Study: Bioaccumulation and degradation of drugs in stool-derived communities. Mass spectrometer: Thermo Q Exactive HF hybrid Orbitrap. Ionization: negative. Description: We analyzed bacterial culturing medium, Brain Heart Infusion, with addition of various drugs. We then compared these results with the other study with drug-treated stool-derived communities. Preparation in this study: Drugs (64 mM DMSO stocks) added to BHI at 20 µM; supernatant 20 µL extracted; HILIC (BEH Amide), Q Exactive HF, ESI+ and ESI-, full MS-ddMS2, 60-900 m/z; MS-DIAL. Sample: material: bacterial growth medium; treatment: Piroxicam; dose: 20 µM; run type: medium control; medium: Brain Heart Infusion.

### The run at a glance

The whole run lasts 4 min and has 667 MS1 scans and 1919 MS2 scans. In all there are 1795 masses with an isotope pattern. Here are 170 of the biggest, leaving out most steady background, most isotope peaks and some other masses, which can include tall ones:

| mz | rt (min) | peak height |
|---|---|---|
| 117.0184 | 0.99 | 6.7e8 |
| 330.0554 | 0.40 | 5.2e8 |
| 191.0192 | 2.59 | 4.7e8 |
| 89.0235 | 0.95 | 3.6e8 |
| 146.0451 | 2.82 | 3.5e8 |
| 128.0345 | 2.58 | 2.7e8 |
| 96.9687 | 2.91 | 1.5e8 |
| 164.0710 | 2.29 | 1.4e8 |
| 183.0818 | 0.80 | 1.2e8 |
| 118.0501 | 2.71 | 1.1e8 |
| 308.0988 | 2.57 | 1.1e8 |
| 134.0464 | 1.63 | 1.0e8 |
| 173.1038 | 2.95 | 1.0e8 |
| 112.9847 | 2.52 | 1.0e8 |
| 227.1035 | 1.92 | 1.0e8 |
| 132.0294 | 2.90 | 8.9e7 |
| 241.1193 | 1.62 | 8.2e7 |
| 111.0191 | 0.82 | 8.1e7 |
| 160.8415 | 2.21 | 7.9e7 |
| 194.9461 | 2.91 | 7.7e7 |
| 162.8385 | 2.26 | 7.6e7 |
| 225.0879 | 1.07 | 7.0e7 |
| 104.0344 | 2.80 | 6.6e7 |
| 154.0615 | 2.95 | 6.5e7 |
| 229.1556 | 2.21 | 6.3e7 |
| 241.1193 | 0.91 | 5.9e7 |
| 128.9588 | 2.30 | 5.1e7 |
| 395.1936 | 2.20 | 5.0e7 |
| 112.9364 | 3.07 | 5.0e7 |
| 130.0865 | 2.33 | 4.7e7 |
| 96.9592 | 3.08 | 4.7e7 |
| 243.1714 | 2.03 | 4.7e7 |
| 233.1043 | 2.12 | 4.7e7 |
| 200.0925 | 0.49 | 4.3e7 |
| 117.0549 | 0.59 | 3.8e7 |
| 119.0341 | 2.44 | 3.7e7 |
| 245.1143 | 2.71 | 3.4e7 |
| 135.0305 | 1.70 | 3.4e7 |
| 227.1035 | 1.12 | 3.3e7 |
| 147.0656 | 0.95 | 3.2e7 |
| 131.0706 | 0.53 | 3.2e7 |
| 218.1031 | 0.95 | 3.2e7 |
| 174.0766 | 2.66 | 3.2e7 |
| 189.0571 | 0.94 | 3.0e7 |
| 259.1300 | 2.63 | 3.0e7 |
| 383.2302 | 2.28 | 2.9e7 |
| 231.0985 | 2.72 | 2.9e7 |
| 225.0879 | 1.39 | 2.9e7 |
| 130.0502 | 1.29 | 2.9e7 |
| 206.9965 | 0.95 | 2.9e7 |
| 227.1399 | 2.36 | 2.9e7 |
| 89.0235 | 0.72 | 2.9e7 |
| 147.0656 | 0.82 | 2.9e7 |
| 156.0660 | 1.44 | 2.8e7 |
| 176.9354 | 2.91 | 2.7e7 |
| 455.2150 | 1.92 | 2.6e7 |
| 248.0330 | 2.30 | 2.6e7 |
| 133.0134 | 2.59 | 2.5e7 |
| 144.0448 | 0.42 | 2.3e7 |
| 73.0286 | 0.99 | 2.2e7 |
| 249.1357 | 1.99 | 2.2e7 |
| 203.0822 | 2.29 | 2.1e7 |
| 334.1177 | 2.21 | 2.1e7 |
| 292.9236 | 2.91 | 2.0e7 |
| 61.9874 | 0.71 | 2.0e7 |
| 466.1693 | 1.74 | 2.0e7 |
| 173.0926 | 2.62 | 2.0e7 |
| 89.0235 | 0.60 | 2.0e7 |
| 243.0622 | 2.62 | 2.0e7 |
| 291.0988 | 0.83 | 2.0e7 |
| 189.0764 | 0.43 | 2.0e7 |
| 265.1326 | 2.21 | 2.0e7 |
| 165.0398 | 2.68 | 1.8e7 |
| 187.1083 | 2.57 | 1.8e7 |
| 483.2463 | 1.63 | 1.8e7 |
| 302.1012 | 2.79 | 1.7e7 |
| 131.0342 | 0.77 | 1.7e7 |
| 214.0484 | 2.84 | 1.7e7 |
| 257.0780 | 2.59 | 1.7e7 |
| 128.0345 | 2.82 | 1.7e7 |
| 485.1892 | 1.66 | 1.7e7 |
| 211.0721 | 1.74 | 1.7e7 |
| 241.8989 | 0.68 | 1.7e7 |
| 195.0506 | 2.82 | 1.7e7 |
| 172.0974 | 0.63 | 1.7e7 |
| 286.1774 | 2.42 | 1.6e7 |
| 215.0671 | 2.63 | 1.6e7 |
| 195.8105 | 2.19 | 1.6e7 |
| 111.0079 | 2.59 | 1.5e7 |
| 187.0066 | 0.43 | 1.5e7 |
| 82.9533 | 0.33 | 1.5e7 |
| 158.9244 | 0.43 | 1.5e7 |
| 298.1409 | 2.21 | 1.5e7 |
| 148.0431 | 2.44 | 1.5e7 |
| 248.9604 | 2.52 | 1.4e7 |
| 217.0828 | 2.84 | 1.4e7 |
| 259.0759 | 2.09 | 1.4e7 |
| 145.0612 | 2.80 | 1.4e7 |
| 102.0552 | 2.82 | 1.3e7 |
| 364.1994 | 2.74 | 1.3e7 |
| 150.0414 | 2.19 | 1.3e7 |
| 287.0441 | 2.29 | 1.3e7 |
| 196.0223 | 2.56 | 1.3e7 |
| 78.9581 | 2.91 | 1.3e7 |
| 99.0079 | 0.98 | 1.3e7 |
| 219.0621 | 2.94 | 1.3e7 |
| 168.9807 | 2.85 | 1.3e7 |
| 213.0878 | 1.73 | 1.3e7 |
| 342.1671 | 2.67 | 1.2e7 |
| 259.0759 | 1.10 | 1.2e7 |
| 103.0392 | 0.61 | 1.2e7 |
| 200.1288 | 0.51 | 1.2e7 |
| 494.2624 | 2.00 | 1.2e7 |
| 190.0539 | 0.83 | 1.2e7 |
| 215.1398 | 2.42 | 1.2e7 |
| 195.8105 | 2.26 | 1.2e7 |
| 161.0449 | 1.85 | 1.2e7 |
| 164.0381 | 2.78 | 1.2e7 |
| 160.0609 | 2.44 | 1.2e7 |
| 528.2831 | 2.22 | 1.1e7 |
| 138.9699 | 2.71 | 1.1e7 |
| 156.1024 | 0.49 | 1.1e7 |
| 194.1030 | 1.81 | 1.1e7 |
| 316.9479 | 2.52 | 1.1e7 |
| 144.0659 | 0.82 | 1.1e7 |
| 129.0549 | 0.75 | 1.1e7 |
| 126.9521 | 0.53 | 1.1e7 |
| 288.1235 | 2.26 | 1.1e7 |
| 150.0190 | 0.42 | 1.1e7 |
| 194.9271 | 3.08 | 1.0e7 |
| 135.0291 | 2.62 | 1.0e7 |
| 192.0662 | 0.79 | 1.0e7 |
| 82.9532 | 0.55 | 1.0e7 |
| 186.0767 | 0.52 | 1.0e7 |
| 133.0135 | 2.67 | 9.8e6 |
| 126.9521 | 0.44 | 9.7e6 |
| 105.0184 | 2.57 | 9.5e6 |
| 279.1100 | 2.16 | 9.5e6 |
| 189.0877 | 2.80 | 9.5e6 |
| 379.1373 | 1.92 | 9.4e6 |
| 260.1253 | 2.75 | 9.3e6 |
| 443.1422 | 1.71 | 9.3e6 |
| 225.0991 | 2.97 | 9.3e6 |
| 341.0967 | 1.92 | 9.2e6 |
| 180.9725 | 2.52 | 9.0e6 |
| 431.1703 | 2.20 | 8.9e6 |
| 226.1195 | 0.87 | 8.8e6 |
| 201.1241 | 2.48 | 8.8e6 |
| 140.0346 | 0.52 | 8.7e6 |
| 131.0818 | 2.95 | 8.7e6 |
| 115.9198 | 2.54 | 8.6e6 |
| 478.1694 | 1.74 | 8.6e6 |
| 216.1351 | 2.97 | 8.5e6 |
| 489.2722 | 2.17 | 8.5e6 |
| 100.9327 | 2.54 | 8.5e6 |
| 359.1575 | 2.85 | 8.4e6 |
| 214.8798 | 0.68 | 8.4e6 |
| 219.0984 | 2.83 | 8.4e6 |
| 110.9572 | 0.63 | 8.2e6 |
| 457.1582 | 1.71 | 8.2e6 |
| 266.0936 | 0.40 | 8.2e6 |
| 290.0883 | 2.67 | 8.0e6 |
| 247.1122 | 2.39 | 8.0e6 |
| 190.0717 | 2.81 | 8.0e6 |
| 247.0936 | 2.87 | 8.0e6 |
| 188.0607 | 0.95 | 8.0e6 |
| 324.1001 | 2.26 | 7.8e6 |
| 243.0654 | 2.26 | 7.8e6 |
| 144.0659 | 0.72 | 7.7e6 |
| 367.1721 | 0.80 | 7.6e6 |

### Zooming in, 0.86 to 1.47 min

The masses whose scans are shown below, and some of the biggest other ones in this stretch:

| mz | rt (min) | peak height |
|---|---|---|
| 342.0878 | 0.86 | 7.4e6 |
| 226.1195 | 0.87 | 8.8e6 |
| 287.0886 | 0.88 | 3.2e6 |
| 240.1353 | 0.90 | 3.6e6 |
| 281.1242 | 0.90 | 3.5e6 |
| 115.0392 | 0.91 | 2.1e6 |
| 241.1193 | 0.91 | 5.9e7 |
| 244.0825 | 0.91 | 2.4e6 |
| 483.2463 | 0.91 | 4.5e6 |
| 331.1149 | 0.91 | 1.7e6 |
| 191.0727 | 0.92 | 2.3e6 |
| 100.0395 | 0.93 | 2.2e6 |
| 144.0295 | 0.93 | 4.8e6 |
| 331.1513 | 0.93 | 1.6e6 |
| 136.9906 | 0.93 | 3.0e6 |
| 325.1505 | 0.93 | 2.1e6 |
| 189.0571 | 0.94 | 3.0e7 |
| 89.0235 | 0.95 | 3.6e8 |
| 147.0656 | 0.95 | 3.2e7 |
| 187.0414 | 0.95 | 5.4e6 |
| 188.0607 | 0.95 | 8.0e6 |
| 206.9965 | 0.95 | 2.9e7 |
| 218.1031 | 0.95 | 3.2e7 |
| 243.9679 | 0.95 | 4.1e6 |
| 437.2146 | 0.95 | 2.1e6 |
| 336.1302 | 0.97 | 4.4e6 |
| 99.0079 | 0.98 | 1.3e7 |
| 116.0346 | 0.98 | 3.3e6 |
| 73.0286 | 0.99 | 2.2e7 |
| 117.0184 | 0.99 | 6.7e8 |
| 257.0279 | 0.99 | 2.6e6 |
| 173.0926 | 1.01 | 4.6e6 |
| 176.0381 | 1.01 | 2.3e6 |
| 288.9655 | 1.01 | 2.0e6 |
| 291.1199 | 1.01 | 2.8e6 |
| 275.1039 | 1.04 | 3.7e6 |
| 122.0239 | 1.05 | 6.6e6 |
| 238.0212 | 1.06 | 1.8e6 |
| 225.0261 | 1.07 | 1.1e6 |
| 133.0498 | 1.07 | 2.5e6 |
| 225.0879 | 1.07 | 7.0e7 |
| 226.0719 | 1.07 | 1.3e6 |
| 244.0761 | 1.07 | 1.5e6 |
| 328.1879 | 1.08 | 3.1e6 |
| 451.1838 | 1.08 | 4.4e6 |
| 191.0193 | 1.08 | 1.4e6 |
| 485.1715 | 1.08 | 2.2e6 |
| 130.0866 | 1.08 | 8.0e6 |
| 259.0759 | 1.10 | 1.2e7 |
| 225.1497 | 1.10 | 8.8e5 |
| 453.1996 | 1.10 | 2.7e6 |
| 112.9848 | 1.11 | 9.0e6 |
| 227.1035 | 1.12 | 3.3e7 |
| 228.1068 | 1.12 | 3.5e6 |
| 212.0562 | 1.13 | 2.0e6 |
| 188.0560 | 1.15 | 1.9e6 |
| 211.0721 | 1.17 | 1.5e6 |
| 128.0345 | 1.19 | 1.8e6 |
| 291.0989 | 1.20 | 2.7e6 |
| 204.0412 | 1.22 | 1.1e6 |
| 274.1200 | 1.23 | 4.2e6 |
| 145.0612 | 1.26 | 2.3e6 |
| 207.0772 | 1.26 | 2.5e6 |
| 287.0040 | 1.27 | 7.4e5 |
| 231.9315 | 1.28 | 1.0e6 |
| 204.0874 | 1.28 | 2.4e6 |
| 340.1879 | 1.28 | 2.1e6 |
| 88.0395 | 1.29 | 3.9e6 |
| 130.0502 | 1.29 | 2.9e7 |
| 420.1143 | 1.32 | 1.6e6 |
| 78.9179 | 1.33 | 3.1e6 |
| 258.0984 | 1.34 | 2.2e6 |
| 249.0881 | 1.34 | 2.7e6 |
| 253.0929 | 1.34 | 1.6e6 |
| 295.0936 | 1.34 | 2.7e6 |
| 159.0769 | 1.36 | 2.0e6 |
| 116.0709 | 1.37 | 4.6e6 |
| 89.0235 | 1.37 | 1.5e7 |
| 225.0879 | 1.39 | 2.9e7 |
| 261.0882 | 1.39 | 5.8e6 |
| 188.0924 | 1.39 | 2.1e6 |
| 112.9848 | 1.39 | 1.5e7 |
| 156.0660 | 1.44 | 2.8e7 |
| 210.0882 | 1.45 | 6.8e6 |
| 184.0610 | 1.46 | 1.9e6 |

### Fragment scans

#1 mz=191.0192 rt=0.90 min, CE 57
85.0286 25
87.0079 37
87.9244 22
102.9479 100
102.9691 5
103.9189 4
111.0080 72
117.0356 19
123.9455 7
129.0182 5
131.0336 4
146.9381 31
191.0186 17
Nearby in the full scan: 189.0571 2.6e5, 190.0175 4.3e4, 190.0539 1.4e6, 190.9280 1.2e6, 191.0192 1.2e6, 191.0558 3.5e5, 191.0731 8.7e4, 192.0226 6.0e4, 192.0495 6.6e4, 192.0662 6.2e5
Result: [M-H]- of C6H8O7, probably Citric acid, O=C(O)CC(O)(CC(=O)O)C(=O)O. The spectrum may be mixed.

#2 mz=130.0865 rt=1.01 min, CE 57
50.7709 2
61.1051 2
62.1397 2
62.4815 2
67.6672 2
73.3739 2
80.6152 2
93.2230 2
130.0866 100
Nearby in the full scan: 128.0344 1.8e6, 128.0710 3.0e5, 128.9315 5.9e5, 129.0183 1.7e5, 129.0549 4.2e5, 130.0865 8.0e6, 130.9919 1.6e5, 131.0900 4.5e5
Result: Tentative composition C6H12NO2-. A better scan would help confirm this.

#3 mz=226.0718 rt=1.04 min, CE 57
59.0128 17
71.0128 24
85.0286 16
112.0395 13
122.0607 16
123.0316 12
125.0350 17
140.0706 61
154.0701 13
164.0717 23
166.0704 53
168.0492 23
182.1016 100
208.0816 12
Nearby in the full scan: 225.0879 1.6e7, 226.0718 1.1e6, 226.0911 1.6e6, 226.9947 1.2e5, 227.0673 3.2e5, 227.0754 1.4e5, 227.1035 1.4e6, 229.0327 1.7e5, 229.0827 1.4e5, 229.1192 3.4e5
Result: Tentative composition C10H12NO5-. Another ion of the same compound would help confirm this. The spectrum may be mixed.

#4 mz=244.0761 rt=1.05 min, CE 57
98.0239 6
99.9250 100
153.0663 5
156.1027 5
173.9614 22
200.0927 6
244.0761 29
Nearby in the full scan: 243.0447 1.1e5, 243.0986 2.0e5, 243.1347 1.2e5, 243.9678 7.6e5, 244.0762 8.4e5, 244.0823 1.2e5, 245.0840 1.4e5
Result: Ion C9H14N3O3S-, likely [M-H]- of C9H15N3O3S; structure open. Much of the strong signal is not assigned to this ion. The spectrum may be mixed.

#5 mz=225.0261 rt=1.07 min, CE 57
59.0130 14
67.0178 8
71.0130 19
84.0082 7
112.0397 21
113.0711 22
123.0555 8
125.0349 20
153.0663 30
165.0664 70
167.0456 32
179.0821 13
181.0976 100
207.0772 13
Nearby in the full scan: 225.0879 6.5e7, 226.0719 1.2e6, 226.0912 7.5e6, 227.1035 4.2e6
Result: Low-mass fragments fit 113.0711 C5H9N2O-, 112.0397 C5H6NO2-, 84.0082 C3H2NO2-, 71.0130 C3H3O2-, 59.0130 C2H3O2-. The spectrum may be mixed.

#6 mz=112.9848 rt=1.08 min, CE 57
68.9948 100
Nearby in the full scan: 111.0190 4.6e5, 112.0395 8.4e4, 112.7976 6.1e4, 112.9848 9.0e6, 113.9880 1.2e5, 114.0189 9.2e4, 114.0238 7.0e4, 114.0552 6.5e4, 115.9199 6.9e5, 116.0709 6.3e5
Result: [M-H]- of C2HF3O2, probably Trifluoroacetic acid, O=C(O)C(F)(F)F. Likely class: Carboxylic acids and derivatives. A better scan would help confirm this.
Structure candidates for C2HF3O2 [M-H]-, most likely first: Trifluoroacetic acid, O=C(O)C(F)(F)F: 76% | other: 24%
Peak formulas, by exact mass: m/z 68.9948 CF3- (loss of CO2)

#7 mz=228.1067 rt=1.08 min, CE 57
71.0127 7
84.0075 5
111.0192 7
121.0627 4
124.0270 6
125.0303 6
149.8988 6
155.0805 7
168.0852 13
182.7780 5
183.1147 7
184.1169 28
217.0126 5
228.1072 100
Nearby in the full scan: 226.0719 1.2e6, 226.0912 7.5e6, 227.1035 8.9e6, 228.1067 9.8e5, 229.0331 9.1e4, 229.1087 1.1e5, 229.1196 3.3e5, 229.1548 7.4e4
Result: Composition C10H15N2O4-; not identified further. What was isolated is the M+1 isotope of that ion.

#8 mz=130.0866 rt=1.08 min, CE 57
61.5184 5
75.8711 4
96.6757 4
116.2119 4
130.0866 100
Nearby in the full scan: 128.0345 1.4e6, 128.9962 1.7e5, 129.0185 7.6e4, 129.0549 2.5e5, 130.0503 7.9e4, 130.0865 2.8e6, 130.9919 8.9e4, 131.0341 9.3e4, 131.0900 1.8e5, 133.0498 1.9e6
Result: Tentative composition C6H12NO2-. A better scan would help confirm this.

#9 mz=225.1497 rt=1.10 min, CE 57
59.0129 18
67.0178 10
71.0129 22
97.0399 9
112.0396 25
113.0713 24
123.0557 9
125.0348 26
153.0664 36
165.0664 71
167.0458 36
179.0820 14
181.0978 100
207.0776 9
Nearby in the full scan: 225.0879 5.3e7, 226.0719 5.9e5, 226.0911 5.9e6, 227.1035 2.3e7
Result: Low-mass fragments fit 71.0129 C3H3O2-, 59.0129 C2H3O2-. The spectrum may be mixed.

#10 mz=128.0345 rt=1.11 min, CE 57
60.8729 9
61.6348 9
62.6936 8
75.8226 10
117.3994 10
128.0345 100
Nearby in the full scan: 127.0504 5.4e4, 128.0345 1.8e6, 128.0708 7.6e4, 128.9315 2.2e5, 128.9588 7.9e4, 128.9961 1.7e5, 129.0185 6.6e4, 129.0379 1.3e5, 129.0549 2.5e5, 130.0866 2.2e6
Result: Tentative composition C5H6NO3-. A better scan would help confirm this.

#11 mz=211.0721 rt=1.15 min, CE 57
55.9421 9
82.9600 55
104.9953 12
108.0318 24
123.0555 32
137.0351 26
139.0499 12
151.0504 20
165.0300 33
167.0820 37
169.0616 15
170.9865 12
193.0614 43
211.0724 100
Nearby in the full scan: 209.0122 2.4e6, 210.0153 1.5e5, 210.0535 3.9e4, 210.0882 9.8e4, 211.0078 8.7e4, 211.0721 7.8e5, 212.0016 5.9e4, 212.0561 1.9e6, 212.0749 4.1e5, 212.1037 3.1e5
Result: Precursor loses H2O to 193.0614, CO2 to 167.0820, C2H6O to 165.0300, C2H4O2 to 151.0504.

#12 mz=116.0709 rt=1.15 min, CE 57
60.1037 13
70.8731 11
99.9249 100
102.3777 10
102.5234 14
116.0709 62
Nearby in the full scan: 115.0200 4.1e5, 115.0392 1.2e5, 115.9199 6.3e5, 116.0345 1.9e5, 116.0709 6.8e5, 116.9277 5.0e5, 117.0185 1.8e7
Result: Composition C5H10NO2-; not identified further. A better scan would help confirm this. The spectrum may be mixed.

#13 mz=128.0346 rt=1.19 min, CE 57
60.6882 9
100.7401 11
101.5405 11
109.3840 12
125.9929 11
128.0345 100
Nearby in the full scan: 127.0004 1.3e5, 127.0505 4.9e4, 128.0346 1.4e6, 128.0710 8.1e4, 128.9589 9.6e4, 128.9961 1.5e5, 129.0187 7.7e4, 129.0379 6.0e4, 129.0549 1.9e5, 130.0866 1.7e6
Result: Tentative composition C5H6NO3-. A better scan would help confirm this.

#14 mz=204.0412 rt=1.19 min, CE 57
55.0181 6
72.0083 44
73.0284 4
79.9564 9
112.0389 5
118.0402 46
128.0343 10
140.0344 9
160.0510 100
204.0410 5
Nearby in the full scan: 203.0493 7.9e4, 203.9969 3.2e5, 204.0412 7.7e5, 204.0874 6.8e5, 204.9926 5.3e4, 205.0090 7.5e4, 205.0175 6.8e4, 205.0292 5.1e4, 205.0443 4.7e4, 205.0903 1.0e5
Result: Ion C9H6N3O3-, likely [M-H]- of C9H7N3O3; structure open. The spectrum may be mixed.
Peak formulas, by exact mass: m/z 55.0181 C3H3O- | m/z 72.0083 C2H2NO2- | m/z 118.0402 C6H4N3- (loss of C3H2O3) | m/z 160.0510 C8H6N3O- (loss of CO2) | m/z 204.0410 C9H6N3O3- (precursor)

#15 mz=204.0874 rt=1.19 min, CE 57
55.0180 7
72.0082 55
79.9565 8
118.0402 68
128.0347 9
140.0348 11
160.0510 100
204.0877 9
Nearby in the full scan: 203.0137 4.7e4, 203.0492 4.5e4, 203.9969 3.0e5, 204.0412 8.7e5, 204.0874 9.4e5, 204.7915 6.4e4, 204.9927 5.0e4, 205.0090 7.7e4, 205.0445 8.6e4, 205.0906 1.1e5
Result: Composition C8H14NO5-; not identified further. Much of the strong signal is not assigned to this ion. The spectrum may be mixed.

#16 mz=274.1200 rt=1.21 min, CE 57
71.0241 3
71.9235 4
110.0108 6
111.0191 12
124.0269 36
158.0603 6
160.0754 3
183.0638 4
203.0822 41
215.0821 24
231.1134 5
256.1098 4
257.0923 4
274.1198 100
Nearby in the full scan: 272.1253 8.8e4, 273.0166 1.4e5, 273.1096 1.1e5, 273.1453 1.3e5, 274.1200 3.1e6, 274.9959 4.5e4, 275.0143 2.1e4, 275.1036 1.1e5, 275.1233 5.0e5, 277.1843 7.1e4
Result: [M-H]- of C14H17N3O3; probably Cyclo(S-Phe-S-Gln), NC(=O)CCC1NC(=O)C(Cc2ccccc2)NC1=O or a near isomer. Likely class: Carboxylic acids and derivatives.
Peak formulas, by exact mass: m/z 71.0241 C2H3N2O- | m/z 111.0191 C4H3N2O2- | m/z 158.0603 C10H8NO- | m/z 160.0754 C10H10NO- | m/z 203.0822 C11H11N2O2- (loss of C3H5NO) | m/z 215.0821 C12H11N2O2- (loss of C2H5NO) | m/z 231.1134 C13H15N2O2- (loss of HNCO) | m/z 257.0923 C14H13N2O3- (loss of NH3) | m/z 274.1198 C14H16N3O3- (precursor)

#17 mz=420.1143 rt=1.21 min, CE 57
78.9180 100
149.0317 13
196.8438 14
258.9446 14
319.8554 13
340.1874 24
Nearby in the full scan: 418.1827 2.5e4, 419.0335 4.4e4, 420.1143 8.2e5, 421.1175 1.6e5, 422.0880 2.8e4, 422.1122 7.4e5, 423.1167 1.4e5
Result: Tentative composition C17H23BrN7O-. A better scan would help confirm this.
Peak formulas, by exact mass: m/z 78.9180 Br- | m/z 340.1874 C17H22N7O- (loss of HBr)

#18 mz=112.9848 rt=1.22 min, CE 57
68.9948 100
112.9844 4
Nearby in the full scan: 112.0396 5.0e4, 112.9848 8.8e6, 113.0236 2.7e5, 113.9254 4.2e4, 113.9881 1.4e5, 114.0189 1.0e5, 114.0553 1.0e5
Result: [M-H]- of C2HF3O2, probably Trifluoroacetic acid, O=C(O)C(F)(F)F. Likely class: Carboxylic acids and derivatives. A better scan would help confirm this.
Structure candidates for C2HF3O2 [M-H]-, most likely first: Trifluoroacetic acid, O=C(O)C(F)(F)F: 78% | other: 22%
Peak formulas, by exact mass: m/z 68.9948 CF3- (loss of CO2) | m/z 112.9844 C2F3O2- (precursor)

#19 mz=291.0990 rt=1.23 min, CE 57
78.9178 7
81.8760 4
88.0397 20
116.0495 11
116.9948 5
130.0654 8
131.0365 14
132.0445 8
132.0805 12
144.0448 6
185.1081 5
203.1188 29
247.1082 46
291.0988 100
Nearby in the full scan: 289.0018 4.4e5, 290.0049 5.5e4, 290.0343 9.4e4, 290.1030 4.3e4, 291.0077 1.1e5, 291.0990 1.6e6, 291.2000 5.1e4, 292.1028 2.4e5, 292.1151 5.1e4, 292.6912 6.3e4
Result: Tentative composition C14H15N2O5-.
Peak formulas, by exact mass: m/z 88.0397 C3H6NO2- | m/z 116.0495 C8H6N- | m/z 116.9948 C2HN2O4- | m/z 130.0654 C9H8N- | m/z 132.0445 C8H6NO- | m/z 132.0805 C9H10N- | m/z 144.0448 C9H6NO- | m/z 185.1081 C12H13N2- | m/z 203.1188 C12H15N2O- (loss of C2O4) | m/z 247.1082 C13H15N2O3- (loss of CO2) | m/z 291.0988 C14H15N2O5- (precursor)

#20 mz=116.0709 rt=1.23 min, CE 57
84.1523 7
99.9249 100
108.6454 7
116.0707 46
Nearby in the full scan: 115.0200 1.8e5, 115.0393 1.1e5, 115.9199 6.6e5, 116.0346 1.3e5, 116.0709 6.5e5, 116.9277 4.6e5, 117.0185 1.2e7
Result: Composition C5H10NO2-; not identified further. A better scan would help confirm this. The spectrum may be mixed.

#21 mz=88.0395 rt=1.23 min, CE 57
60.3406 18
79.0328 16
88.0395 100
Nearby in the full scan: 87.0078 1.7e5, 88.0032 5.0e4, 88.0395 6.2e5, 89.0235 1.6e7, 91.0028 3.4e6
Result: Tentative composition C3H6NO2-. Possibly formed in the source.

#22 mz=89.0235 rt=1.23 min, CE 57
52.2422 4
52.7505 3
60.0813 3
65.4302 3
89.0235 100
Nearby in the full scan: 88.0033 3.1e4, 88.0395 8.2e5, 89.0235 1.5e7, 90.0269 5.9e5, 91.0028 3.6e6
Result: Composition C3H5O3-; not identified further. A better scan would help confirm this.

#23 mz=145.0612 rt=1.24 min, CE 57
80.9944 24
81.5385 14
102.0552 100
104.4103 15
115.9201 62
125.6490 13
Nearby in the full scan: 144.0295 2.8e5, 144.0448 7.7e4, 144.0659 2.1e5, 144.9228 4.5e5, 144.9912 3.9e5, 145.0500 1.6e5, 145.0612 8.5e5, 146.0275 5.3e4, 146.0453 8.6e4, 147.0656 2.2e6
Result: Composition C5H9N2O3-; not identified further. A better scan would help confirm this. Much of the strong signal is not assigned to this ion. The spectrum may be mixed.

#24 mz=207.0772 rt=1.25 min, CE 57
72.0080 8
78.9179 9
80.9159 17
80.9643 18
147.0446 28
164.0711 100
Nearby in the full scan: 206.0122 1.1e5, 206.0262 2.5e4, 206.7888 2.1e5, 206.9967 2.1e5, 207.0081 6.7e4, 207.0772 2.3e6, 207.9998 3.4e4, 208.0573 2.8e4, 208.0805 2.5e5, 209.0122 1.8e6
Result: [M-H]- of C10H12N2O3, probably N-carbamoylphenylalanine, NC(=O)NC(Cc1ccccc1)C(=O)O. Likely class: Carboxylic acids and derivatives.
Structure candidates for C10H12N2O3 [M-H]-, most likely first: N-carbamoylphenylalanine, NC(=O)NC(Cc1ccccc1)C(=O)O: 77% | other: 23%
Peak formulas, by exact mass: m/z 72.0080 C2H2NO2- | m/z 147.0446 C9H7O2- (piece *C(Cc1ccccc1)C(=O)O) | m/z 164.0711 C9H10NO2- (loss of HNCO)

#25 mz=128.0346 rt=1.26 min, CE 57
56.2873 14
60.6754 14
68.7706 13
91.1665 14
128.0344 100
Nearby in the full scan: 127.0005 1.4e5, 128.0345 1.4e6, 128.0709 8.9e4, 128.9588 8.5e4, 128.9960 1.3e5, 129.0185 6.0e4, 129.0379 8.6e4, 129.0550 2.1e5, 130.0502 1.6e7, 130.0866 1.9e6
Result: Tentative composition C5H6NO3-. A better scan would help confirm this.

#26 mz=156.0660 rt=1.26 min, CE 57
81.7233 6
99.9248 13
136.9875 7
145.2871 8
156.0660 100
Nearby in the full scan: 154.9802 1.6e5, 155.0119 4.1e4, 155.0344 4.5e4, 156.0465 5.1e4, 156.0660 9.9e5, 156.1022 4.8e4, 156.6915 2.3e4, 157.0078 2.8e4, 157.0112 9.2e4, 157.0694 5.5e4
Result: Tentative composition C7H10NO3-. A better scan would help confirm this.

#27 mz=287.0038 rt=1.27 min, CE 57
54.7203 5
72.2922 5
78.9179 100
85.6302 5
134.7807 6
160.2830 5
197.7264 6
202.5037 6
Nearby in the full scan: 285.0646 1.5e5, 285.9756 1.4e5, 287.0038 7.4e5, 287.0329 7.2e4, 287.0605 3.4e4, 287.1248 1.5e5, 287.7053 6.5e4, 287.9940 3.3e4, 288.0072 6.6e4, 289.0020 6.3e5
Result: [M-H]- of C10H13BrN2O3; best candidate, uncertain: Propallylonal, C=C(Br)CC1(C(C)C)C(=O)NC(=O)NC1=O. A better scan would help confirm this.
Structure candidates for C10H13BrN2O3 [M-H]-, most likely first: Propallylonal, C=C(Br)CC1(C(C)C)C(=O)NC(=O)NC1=O: 61% | other: 39%
Peak formulas, by exact mass: m/z 78.9179 Br-

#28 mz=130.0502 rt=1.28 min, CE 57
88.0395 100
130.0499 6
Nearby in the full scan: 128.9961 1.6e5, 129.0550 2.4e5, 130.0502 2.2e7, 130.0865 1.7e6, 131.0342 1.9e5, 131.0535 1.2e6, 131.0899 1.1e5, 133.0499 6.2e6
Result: Composition C5H8NO3-; not identified further. A better scan would help confirm this.
Structure candidates for C5H9NO3 [M-H]-, most likely first: N-acetylalanine, CC(=O)NC(C)C(=O)O: 20% | N-Acetyl-beta-alanine, CC(=O)NCCC(=O)O: 3% | other: 77%
Peak formulas, by exact mass: m/z 88.0395 C3H6NO2- (loss of C2H2O) | m/z 130.0499 C5H8NO3- (precursor)

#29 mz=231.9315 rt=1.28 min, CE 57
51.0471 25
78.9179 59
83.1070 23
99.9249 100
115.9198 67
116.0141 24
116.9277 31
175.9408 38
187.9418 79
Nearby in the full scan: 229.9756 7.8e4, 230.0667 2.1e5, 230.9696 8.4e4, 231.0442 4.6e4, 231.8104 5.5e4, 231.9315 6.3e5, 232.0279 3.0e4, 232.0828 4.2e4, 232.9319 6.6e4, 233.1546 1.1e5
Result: Likely inorganic or metal-containing ion. A better scan would help confirm this.

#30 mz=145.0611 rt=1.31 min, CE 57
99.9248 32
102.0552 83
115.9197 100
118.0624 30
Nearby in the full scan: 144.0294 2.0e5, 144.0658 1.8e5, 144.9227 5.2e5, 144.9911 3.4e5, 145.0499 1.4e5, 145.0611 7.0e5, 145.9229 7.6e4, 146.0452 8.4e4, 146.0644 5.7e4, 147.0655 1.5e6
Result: Ion C5H9N2O3-, likely [M-H]- of C5H10N2O3; structure open. Much of the strong signal is not assigned to this ion. The spectrum may be mixed.

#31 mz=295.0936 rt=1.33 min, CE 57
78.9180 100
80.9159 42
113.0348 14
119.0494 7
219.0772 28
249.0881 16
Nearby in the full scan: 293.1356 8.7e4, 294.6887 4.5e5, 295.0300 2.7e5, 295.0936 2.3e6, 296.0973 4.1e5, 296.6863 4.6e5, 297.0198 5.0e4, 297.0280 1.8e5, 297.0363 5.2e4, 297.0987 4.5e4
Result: Tentative composition C13H15N2O6-. Much of the strong signal is not assigned to this ion.

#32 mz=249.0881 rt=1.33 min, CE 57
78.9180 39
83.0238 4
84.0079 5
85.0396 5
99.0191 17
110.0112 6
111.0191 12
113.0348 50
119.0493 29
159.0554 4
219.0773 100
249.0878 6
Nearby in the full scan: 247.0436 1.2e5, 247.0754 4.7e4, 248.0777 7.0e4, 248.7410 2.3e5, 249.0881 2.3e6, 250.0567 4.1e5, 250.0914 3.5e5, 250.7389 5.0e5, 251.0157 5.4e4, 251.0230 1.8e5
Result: Appears at about the same time as scan 31, whose fragments include this mass, so it may be a piece formed before the scan. Without that clue: [M-H]- of C12H14N2O4; probably Cyclo-(D-seryl-tyrosyl), O=C1NC(Cc2ccc(O)cc2)C(=O)NC1CO or a near isomer. Likely class: Carboxylic acids and derivatives.
Peak formulas, by exact mass: m/z 83.0238 C3H3N2O- | m/z 84.0079 C3H2NO2- | m/z 85.0396 C3H5N2O- | m/z 99.0191 C3H3N2O2- | m/z 111.0191 C4H3N2O2- | m/z 113.0348 C4H5N2O2- | m/z 119.0493 C8H7O- | m/z 159.0554 C9H7N2O- (loss of C3H6O3) | m/z 219.0773 C11H11N2O3- (loss of CH2O) | m/z 249.0878 C12H13N2O4- (precursor)

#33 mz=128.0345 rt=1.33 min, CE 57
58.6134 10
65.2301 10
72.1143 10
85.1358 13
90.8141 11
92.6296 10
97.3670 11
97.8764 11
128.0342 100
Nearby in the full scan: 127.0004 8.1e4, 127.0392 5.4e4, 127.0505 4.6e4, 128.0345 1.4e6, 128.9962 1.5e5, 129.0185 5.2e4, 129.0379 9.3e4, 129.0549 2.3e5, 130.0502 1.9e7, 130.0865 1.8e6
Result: Composition C5H6NO3-; not identified further. A better scan would help confirm this.

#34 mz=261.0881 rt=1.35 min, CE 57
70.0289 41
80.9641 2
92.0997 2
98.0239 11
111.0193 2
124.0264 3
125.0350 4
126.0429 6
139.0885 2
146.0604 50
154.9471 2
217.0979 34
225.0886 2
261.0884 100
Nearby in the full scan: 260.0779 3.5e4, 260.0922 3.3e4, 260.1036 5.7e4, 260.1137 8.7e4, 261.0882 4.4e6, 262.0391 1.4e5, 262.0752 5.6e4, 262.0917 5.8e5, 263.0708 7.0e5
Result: [M-H]- of C13H14N2O4; a weak lead is O=C(O)CC1NC(=O)C(Cc2ccccc2)NC1=O or something close to it. Likely class: Carboxylic acids and derivatives.
Peak formulas, by exact mass: m/z 70.0289 C3H4NO- | m/z 98.0239 C4H4NO2- | m/z 111.0193 C4H3N2O2- | m/z 125.0350 C5H5N2O2- | m/z 146.0604 C9H8NO- | m/z 217.0979 C12H13N2O2- (loss of CO2) | m/z 261.0884 C13H13N2O4- (precursor)

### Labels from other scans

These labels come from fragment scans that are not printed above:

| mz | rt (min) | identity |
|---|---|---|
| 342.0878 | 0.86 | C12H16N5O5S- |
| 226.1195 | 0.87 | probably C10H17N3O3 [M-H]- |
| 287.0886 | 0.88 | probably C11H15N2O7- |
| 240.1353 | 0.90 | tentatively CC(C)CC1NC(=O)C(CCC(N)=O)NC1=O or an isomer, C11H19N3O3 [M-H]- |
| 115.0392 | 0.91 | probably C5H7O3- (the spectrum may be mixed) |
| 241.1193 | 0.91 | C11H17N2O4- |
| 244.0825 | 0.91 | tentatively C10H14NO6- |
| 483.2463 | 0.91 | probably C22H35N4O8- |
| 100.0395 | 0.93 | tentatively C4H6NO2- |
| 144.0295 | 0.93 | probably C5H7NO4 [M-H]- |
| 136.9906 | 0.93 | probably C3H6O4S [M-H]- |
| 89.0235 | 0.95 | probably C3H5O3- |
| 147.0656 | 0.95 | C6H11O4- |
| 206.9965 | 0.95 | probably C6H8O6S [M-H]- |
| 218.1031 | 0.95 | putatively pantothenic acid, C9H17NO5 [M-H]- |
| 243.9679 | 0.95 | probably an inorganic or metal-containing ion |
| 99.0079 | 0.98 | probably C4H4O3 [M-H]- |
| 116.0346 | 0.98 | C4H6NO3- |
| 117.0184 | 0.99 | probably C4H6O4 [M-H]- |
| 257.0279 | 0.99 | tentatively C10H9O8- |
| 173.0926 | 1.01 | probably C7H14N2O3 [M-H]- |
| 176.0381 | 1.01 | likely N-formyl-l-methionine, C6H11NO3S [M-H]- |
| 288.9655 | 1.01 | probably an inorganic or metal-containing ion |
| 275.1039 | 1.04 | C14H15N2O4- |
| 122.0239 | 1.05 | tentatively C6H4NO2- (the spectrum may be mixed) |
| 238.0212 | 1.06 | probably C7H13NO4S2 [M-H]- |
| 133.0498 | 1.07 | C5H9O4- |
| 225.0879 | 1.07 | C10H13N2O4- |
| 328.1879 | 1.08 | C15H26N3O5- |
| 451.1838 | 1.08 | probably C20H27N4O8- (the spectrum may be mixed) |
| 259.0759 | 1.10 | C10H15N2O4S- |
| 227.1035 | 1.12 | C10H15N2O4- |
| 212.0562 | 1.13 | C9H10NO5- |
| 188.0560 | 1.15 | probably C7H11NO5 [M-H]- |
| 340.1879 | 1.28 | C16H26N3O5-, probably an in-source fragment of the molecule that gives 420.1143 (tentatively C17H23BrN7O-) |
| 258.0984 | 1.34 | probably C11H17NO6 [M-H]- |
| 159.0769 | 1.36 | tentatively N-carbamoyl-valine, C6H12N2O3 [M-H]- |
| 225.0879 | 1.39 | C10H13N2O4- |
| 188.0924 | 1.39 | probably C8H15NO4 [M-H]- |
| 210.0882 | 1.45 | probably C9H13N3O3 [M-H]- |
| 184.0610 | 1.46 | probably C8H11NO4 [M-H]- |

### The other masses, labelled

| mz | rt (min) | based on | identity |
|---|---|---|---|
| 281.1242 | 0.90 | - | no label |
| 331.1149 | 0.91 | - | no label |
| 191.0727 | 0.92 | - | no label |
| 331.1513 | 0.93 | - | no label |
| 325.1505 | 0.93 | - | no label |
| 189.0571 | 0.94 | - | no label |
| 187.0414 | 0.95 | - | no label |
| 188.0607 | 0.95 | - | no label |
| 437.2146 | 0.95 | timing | probably [2M-H]- of the molecule that gives 218.1031 (putatively pantothenic acid) |
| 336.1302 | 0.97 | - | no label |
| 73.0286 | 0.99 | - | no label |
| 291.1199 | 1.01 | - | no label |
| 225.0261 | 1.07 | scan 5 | no label |
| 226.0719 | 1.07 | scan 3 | tentatively C10H12NO5- (the spectrum may be mixed) |
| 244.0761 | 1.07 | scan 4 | probably C9H15N3O3S [M-H]- (the spectrum may be mixed) |
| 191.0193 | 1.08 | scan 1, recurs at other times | likely Citric acid, C6H8O7 [M-H]- (the spectrum may be mixed) (perhaps background, or a peak's tail) |
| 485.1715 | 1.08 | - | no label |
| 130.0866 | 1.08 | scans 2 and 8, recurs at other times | tentatively C6H12NO2- (perhaps background, or a peak's tail) |
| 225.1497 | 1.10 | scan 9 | no label |
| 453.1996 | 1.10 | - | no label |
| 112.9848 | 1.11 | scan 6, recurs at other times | likely Trifluoroacetic acid, C2HF3O2 [M-H]-, usually a lab contaminant (perhaps background, or a peak's tail) |
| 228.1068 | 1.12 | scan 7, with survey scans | probably an isotope peak of 227.1035 |
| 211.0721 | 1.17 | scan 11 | no label |
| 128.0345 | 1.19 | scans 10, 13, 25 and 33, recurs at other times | tentatively C5H6NO3- (perhaps background, or a peak's tail) |
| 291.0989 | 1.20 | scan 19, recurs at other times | tentatively C14H15N2O5- (perhaps background, or a peak's tail) |
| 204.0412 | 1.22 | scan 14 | probably C9H7N3O3 [M-H]- (the spectrum may be mixed) |
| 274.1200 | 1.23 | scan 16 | likely Cyclo(S-Phe-S-Gln) or an isomer, C14H17N3O3 [M-H]- |
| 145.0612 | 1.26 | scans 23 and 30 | probably C5H10N2O3 [M-H]- (the spectrum may be mixed) |
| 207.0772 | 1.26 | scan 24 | likely N-carbamoylphenylalanine, C10H12N2O3 [M-H]- |
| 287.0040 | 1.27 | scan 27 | tentatively Propallylonal, C10H13BrN2O3 [M-H]- |
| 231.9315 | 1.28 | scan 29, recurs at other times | probably an inorganic or metal-containing ion (perhaps background, or a peak's tail) |
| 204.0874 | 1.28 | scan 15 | probably C8H14NO5- (the spectrum may be mixed) |
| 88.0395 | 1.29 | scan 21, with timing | C3H6NO2-, probably an in-source fragment of the molecule that gives 130.0502 (C5H8NO3-) |
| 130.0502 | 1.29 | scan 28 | probably C5H8NO3- |
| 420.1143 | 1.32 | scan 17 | tentatively C17H23BrN7O- |
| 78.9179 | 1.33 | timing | probably an in-source fragment of the molecule that gives 420.1143 (tentatively C17H23BrN7O-) |
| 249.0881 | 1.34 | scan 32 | likely Cyclo-(D-seryl-tyrosyl) or an isomer, C12H14N2O4 [M-H]- |
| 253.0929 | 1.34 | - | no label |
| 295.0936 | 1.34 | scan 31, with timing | probably [M+HCOO]- of the molecule that gives 249.0881 (likely Cyclo-(D-seryl-tyrosyl) or an isomer) |
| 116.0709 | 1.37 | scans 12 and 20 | probably C5H10NO2- (the spectrum may be mixed) |
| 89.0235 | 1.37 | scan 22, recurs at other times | probably C3H5O3- (perhaps background, or a peak's tail) |
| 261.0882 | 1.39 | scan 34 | tentatively O=C(O)CC1NC(=O)C(Cc2ccccc2)NC1=O or an isomer, C13H14N2O4 [M-H]- |
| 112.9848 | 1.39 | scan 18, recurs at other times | likely Trifluoroacetic acid, C2HF3O2 [M-H]-, usually a lab contaminant (perhaps background, or a peak's tail) |
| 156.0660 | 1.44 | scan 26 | tentatively C7H10NO3- |

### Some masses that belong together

- At 0.95 min, 2 masses probably come from one molecule, putatively pantothenic acid (C9H17NO5): 218.1031 [M-H]- and 437.2146 [2M-H]-.
- At 1.34 min, 2 masses probably come from one molecule, likely Cyclo-(D-seryl-tyrosyl) or an isomer (C12H14N2O4): 249.0881 [M-H]- and 295.0936 [M+HCOO]-.